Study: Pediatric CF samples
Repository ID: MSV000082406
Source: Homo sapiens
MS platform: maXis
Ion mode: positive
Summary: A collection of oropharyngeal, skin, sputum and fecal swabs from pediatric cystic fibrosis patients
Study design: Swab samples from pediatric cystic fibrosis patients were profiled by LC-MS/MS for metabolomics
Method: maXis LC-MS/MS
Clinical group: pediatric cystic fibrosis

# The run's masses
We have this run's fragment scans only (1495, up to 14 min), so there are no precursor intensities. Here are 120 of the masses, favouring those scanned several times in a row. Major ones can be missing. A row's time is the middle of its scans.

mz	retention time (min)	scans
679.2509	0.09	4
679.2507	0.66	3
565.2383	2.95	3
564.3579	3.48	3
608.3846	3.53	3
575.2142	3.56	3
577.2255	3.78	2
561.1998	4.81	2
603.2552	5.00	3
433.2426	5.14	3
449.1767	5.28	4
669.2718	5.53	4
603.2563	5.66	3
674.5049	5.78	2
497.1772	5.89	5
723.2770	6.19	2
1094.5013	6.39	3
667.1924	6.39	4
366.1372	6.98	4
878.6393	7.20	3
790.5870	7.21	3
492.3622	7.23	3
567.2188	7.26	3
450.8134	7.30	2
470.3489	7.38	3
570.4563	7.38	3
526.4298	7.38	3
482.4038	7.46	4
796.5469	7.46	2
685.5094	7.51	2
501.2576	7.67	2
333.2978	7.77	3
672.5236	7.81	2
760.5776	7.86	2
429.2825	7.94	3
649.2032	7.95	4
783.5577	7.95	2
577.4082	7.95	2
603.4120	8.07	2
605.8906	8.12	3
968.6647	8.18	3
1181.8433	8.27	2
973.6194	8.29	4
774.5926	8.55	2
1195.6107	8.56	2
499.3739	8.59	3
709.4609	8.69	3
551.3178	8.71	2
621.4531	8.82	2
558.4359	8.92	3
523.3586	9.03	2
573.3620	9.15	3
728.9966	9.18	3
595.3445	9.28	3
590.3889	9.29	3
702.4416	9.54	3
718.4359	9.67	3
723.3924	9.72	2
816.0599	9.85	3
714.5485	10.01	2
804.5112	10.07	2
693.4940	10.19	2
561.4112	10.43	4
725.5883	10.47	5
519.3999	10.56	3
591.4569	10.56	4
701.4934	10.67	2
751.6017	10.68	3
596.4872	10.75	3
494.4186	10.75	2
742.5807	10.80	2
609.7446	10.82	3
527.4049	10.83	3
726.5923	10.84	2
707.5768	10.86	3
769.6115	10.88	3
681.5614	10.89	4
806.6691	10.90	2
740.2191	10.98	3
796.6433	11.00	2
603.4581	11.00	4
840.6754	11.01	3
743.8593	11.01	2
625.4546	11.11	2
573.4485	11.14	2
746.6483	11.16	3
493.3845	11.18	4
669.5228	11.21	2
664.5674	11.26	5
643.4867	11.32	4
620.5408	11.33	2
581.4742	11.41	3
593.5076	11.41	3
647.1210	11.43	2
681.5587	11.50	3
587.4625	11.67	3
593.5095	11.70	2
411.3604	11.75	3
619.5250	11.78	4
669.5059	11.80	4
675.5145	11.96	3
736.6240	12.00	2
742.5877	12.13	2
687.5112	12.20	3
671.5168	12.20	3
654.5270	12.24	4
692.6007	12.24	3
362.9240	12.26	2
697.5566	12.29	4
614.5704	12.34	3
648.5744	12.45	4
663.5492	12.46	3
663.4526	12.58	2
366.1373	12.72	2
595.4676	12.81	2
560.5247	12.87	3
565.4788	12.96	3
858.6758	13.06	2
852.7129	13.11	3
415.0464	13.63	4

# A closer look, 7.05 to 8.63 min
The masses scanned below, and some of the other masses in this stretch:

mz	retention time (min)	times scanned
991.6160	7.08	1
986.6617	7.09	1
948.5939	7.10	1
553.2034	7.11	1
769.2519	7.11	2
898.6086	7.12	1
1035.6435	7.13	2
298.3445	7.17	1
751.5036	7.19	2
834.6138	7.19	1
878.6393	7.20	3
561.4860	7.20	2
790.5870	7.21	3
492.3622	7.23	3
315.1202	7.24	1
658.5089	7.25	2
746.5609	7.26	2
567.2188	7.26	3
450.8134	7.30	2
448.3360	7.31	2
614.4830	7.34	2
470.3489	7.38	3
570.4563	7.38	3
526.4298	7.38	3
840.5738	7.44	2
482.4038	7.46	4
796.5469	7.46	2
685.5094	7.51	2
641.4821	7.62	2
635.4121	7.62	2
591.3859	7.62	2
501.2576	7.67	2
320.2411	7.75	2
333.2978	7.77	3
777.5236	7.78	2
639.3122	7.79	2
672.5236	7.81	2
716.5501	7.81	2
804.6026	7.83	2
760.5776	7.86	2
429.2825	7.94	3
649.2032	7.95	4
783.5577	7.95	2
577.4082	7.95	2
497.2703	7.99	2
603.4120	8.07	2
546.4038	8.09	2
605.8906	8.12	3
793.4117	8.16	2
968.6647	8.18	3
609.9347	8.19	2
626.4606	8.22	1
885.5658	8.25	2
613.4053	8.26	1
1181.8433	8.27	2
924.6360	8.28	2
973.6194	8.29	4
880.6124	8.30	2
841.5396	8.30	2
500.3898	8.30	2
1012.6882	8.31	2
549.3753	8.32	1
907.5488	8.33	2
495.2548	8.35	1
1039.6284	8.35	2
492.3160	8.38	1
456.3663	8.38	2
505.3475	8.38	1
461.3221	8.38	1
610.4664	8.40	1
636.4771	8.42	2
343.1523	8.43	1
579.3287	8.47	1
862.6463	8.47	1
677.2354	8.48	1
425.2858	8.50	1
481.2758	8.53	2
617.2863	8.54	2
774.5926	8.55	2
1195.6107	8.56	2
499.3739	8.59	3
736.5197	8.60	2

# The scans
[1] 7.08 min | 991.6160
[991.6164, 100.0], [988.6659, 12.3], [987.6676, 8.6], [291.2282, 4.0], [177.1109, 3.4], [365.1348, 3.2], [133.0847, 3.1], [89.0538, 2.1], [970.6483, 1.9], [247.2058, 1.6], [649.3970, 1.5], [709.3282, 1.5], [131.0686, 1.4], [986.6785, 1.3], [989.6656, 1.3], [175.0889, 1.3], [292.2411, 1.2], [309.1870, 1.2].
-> Tentative composition C49H92NaO18+. Another ion of the same compound would help confirm this.

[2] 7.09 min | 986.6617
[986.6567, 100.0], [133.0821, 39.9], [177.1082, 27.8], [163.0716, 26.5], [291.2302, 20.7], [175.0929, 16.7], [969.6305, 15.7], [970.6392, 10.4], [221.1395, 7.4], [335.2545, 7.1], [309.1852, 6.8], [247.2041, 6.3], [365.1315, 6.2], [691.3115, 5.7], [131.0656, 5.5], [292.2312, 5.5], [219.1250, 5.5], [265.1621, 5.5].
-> Tentative composition C49H96NO18+. A better scan would help confirm this.

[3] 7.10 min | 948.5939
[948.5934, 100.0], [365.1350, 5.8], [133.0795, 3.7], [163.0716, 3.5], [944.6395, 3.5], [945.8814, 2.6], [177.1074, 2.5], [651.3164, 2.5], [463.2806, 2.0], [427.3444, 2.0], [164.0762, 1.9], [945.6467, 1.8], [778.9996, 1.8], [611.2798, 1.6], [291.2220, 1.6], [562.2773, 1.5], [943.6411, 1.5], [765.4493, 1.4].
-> Not annotated.

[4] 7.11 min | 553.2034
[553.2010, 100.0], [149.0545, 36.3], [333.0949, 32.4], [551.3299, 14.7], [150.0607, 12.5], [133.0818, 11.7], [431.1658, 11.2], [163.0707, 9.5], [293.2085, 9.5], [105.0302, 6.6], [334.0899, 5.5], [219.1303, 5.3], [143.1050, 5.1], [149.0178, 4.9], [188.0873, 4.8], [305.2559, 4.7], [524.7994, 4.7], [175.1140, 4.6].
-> Tentative composition C28H34NaO10+. A better scan would help confirm this.

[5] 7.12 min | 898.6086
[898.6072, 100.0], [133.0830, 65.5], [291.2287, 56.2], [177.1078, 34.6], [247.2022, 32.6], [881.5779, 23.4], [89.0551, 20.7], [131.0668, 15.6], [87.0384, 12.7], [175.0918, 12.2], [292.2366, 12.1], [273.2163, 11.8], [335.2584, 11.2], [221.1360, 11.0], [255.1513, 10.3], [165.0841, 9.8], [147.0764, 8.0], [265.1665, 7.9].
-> Tentative composition C45H88NO16+. A better scan would help confirm this. Much of the strong signal is not assigned to this ion.

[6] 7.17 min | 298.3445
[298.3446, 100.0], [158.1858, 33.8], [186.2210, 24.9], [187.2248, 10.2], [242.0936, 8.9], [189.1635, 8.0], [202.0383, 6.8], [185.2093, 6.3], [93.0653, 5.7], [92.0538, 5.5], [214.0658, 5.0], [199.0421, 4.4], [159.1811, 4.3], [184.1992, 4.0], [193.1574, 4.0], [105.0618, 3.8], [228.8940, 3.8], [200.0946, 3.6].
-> Ion formula C20H44N+; adduct and structure open. A better scan would help confirm this.

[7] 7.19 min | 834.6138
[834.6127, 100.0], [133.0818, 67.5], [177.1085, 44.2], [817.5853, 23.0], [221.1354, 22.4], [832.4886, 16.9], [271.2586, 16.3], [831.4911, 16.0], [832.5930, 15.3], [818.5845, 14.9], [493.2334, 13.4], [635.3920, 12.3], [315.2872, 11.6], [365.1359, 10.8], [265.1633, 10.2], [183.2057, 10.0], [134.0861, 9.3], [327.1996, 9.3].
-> Tentative composition C41H88NO15+. A better scan would help confirm this.

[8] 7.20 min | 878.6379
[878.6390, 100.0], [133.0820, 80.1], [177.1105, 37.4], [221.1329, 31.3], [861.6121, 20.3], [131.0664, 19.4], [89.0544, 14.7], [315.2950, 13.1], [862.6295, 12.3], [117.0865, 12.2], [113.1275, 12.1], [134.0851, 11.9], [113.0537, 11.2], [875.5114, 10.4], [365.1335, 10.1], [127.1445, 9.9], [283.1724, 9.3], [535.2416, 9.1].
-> Tentative composition C43H92NO16+.

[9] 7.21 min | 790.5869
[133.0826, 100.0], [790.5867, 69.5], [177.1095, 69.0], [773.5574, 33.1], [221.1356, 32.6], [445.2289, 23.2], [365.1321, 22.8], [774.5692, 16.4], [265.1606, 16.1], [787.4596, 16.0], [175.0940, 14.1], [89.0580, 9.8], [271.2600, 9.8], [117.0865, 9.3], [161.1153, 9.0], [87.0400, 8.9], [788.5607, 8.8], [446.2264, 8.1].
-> Tentative composition C39H84NO14+. A better scan would help confirm this. Much of the strong signal is not assigned to this ion.

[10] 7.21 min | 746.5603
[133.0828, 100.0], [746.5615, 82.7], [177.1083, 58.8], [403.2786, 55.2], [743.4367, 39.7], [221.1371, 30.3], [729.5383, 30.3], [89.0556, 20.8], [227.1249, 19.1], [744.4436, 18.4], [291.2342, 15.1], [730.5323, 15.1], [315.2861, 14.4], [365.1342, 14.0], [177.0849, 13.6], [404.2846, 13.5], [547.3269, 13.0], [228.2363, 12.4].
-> Tentative composition C37H80NO13+. A better scan would help confirm this. Much of the strong signal is not assigned to this ion.

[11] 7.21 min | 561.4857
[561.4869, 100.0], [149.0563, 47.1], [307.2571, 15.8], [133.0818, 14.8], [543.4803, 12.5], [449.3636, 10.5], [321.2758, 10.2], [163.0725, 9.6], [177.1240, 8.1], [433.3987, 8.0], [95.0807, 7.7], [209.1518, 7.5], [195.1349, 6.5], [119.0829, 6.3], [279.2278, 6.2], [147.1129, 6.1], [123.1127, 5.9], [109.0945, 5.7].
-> Tentative composition C36H65O4+. A better scan would help confirm this.

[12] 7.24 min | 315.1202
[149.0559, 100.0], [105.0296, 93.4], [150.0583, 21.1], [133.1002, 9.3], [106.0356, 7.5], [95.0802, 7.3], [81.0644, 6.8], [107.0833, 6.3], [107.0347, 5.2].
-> Ion formula C18H19O5+; adduct and structure open. Much of the strong signal is not assigned to this ion.

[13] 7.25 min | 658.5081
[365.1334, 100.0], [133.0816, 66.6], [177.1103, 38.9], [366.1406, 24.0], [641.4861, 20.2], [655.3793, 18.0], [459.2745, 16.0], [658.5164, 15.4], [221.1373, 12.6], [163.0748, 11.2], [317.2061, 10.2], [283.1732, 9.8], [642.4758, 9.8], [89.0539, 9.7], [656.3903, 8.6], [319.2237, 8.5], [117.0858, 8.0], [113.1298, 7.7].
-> Ion formula C33H72NO11+; adduct and structure open. A better scan would help confirm this. Much of the strong signal is not assigned to this ion.

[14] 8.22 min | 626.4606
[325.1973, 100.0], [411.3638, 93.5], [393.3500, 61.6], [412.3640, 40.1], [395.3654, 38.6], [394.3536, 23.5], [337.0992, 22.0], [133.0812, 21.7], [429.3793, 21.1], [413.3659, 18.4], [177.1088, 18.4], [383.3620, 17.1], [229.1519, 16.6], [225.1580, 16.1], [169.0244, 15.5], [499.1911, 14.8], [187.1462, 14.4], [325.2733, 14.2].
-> Tentative composition C35H64NO8+. A better scan would help confirm this. Much of the strong signal is not assigned to this ion.

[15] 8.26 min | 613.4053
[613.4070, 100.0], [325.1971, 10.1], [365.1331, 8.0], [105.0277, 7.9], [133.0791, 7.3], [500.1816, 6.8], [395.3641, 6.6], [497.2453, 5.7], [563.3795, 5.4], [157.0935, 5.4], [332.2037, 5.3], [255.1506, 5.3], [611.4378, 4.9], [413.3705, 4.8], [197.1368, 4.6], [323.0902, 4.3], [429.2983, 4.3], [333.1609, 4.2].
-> Tentative composition C35H58NaO7+. A better scan would help confirm this.

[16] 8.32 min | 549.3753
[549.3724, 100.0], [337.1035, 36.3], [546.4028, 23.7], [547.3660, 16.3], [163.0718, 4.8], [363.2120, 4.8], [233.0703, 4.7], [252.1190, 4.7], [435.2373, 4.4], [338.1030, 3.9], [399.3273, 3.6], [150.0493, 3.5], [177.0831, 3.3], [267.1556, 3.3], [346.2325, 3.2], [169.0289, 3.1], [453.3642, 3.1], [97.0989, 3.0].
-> Tentative composition C30H54NaO7+. Another ion of the same compound would help confirm this.

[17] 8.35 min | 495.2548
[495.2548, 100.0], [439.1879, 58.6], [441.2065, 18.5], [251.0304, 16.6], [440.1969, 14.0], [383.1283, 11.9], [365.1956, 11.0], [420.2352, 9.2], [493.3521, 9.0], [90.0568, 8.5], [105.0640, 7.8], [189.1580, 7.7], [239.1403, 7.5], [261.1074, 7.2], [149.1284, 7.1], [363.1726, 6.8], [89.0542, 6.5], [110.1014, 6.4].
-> Tentative composition C24H40NaO9+. Another ion of the same compound would help confirm this.

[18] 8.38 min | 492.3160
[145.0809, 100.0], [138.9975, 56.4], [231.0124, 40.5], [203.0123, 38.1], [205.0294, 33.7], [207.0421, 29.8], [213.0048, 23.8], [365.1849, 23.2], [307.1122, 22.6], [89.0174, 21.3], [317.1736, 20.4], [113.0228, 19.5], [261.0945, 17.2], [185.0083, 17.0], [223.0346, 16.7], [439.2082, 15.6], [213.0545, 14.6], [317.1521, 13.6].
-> Tentative composition C24H46NO9+. A better scan would help confirm this. Much of the strong signal is not assigned to this ion.

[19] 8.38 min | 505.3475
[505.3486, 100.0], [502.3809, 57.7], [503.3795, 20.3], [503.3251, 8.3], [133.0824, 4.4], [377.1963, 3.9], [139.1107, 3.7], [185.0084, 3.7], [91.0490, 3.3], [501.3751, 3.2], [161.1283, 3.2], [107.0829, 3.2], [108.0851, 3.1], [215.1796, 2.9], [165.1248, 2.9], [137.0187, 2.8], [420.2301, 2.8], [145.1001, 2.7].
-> Tentative composition C30H49O6+. A better scan would help confirm this.

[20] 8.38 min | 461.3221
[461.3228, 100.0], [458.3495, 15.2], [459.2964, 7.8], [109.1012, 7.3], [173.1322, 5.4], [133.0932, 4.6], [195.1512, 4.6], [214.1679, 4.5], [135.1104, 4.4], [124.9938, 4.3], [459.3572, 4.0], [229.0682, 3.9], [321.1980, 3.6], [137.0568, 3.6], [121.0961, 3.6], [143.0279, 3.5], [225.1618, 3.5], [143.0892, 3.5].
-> Tentative composition C28H45O5+. A better scan would help confirm this.

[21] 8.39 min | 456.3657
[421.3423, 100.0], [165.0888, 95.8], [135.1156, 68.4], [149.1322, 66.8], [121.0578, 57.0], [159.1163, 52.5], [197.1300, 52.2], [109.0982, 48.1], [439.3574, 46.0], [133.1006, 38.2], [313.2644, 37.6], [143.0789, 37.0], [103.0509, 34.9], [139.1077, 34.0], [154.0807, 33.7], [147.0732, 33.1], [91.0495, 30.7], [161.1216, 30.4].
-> Fragments with one fitting formula: 159.1163 C12H15+, 149.1322 C11H17+, 135.1156 C10H15+, 133.1006 C10H13+.

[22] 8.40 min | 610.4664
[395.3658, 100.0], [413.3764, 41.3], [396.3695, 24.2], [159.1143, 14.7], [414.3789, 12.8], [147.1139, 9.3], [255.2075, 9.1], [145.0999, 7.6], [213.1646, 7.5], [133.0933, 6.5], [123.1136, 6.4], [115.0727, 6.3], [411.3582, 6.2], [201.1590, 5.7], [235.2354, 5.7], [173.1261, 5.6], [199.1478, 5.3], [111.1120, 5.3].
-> C35H64NO7+; most likely C35H60O7 as [M+NH4]+. No structure assigned. Much of the strong signal is not assigned to this ion.

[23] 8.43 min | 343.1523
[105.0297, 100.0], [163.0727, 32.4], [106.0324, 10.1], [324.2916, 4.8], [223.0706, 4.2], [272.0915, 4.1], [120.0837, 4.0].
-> Ion formula C20H23O5+; adduct and structure open. A better scan would help confirm this. Much of the strong signal is not assigned to this ion.

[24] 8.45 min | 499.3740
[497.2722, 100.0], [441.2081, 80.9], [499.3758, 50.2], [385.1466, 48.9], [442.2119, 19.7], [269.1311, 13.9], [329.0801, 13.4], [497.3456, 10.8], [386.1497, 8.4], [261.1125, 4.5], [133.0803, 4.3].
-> Tentative composition C30H52NaO4+. A better scan would help confirm this. Much of the strong signal is not assigned to this ion.

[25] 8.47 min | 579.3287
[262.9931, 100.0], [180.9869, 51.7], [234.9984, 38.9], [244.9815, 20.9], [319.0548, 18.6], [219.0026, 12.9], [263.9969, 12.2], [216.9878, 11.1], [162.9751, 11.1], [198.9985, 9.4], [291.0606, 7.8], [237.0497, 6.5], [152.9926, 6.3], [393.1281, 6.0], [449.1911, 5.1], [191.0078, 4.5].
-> C28H52O10P+; most likely C28H51O10P as [M+H]+. No structure assigned. Another ion of the same compound would help confirm this.
Peaks: m/z 234.9984 C7H8O7P+; m/z 262.9931 C8H8O8P+; m/z 291.0606 C11H16O7P+; m/z 393.1281 C16H26O9P+; m/z 449.1911 C20H34O9P+

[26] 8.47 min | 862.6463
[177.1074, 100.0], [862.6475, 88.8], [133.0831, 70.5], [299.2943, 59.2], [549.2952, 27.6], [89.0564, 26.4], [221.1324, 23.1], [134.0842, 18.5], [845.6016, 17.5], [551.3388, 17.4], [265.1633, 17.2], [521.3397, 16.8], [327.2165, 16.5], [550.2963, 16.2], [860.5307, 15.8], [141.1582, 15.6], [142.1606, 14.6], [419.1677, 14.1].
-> Tentative composition C43H92NO15+. A better scan would help confirm this. Much of the strong signal is not assigned to this ion.

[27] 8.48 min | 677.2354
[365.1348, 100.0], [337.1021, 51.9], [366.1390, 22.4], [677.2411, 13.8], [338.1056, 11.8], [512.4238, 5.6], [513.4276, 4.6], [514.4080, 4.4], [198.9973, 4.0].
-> Candidate ion formulas, none certain: C26H42N2NaO17+, score 0.10.

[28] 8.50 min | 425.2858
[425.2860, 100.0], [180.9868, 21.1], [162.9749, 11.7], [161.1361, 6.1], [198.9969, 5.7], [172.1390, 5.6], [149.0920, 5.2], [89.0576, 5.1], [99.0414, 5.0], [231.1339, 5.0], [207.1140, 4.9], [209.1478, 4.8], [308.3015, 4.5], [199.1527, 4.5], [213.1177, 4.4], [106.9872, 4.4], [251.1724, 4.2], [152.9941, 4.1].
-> Tentative composition C22H42NaO6+. A better scan would help confirm this.

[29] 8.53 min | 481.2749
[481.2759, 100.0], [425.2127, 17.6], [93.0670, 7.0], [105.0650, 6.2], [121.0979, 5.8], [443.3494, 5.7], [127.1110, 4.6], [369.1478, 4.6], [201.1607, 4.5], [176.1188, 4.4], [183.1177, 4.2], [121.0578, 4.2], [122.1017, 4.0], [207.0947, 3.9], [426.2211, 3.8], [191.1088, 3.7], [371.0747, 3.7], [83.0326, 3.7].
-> Ion formula C24H42NaO8+; adduct and structure open. Another ion of the same compound would help confirm this.

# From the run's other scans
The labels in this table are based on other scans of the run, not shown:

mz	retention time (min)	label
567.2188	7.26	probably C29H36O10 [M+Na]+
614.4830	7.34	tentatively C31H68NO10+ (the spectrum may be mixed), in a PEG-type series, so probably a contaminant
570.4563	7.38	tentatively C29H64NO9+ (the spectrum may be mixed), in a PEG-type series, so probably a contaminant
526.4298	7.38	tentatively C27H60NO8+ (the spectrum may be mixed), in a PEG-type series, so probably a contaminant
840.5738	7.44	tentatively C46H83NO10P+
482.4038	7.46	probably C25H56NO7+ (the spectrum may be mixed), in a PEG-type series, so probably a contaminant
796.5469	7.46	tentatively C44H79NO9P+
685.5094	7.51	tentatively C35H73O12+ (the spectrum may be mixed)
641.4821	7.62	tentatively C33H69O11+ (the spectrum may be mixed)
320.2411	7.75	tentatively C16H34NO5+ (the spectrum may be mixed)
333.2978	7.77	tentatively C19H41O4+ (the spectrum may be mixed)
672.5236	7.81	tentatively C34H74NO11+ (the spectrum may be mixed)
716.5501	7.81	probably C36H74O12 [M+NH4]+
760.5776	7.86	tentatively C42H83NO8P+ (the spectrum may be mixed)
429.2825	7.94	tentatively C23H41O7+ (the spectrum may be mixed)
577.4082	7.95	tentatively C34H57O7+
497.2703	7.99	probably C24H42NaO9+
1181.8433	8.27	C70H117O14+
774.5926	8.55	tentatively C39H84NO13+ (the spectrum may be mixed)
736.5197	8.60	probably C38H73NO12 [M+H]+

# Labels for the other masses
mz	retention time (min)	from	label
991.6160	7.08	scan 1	tentatively C49H92NaO18+
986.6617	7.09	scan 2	tentatively C49H96NO18+
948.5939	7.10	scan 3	unknown
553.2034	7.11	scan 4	tentatively C28H34NaO10+
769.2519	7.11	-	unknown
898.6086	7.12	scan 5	tentatively C45H88NO16+ (the spectrum may be mixed)
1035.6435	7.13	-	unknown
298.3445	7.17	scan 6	probably C20H44N+
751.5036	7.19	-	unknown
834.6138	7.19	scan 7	tentatively C41H88NO15+
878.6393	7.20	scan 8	tentatively C43H92NO16+
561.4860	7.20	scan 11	tentatively C36H65O4+
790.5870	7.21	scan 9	tentatively C39H84NO14+ (the spectrum may be mixed)
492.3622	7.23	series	probably an ethoxylated polymer, in a series with steps of C2H4O
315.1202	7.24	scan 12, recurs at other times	probably C18H19O5+ (the spectrum may be mixed) (perhaps background, or a peak's tail)
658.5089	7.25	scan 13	probably C33H72NO11+ (the spectrum may be mixed), in a PEG-type series, so probably a contaminant
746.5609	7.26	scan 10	tentatively C37H80NO13+ (the spectrum may be mixed)
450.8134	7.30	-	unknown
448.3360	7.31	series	probably an ethoxylated polymer, in a series with steps of C2H4O
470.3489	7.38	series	probably an ethoxylated polymer, in a series with steps of C2H4O
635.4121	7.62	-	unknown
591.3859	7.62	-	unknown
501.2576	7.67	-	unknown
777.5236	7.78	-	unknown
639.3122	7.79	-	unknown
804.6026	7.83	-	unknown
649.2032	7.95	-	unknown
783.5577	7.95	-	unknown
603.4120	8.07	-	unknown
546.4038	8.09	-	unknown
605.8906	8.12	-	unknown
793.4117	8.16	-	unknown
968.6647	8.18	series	probably an ethoxylated polymer, in a series with steps of C2H4O
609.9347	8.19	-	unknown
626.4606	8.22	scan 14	tentatively C35H64NO8+ (the spectrum may be mixed)
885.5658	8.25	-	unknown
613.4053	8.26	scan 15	tentatively C35H58NaO7+
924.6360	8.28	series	probably an ethoxylated polymer, in a series with steps of C2H4O
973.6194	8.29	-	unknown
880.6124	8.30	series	probably an ethoxylated polymer, in a series with steps of C2H4O
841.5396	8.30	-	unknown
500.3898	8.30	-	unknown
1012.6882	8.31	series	probably an ethoxylated polymer, in a series with steps of C2H4O
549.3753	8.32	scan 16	tentatively C30H54NaO7+
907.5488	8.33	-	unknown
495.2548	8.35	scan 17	tentatively C24H40NaO9+
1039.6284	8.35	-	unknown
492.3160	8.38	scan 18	tentatively C24H46NO9+ (the spectrum may be mixed)
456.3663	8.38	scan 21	unknown
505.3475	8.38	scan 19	tentatively C30H49O6+
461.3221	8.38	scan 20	tentatively C28H45O5+
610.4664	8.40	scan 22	probably C35H60O7 [M+NH4]+ (the spectrum may be mixed)
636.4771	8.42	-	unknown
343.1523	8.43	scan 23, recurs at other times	probably C20H23O5+ (the spectrum may be mixed) (perhaps background, or a peak's tail)
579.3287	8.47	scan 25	probably C28H51O10P [M+H]+
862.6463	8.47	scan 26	tentatively C43H92NO15+ (the spectrum may be mixed)
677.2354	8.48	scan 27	unknown
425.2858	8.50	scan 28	tentatively C22H42NaO6+
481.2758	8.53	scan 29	probably C24H42NaO8+
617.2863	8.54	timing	probably [M+K]+ of the molecule that gives 579.3287 (C28H51O10P)
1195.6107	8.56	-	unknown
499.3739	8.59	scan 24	tentatively C30H52NaO4+ (the spectrum may be mixed)

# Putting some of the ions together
- At 8.47 min, 2 masses probably come from one molecule, C28H51O10P: 579.3287 [M+H]+ and 617.2863 [M+K]+.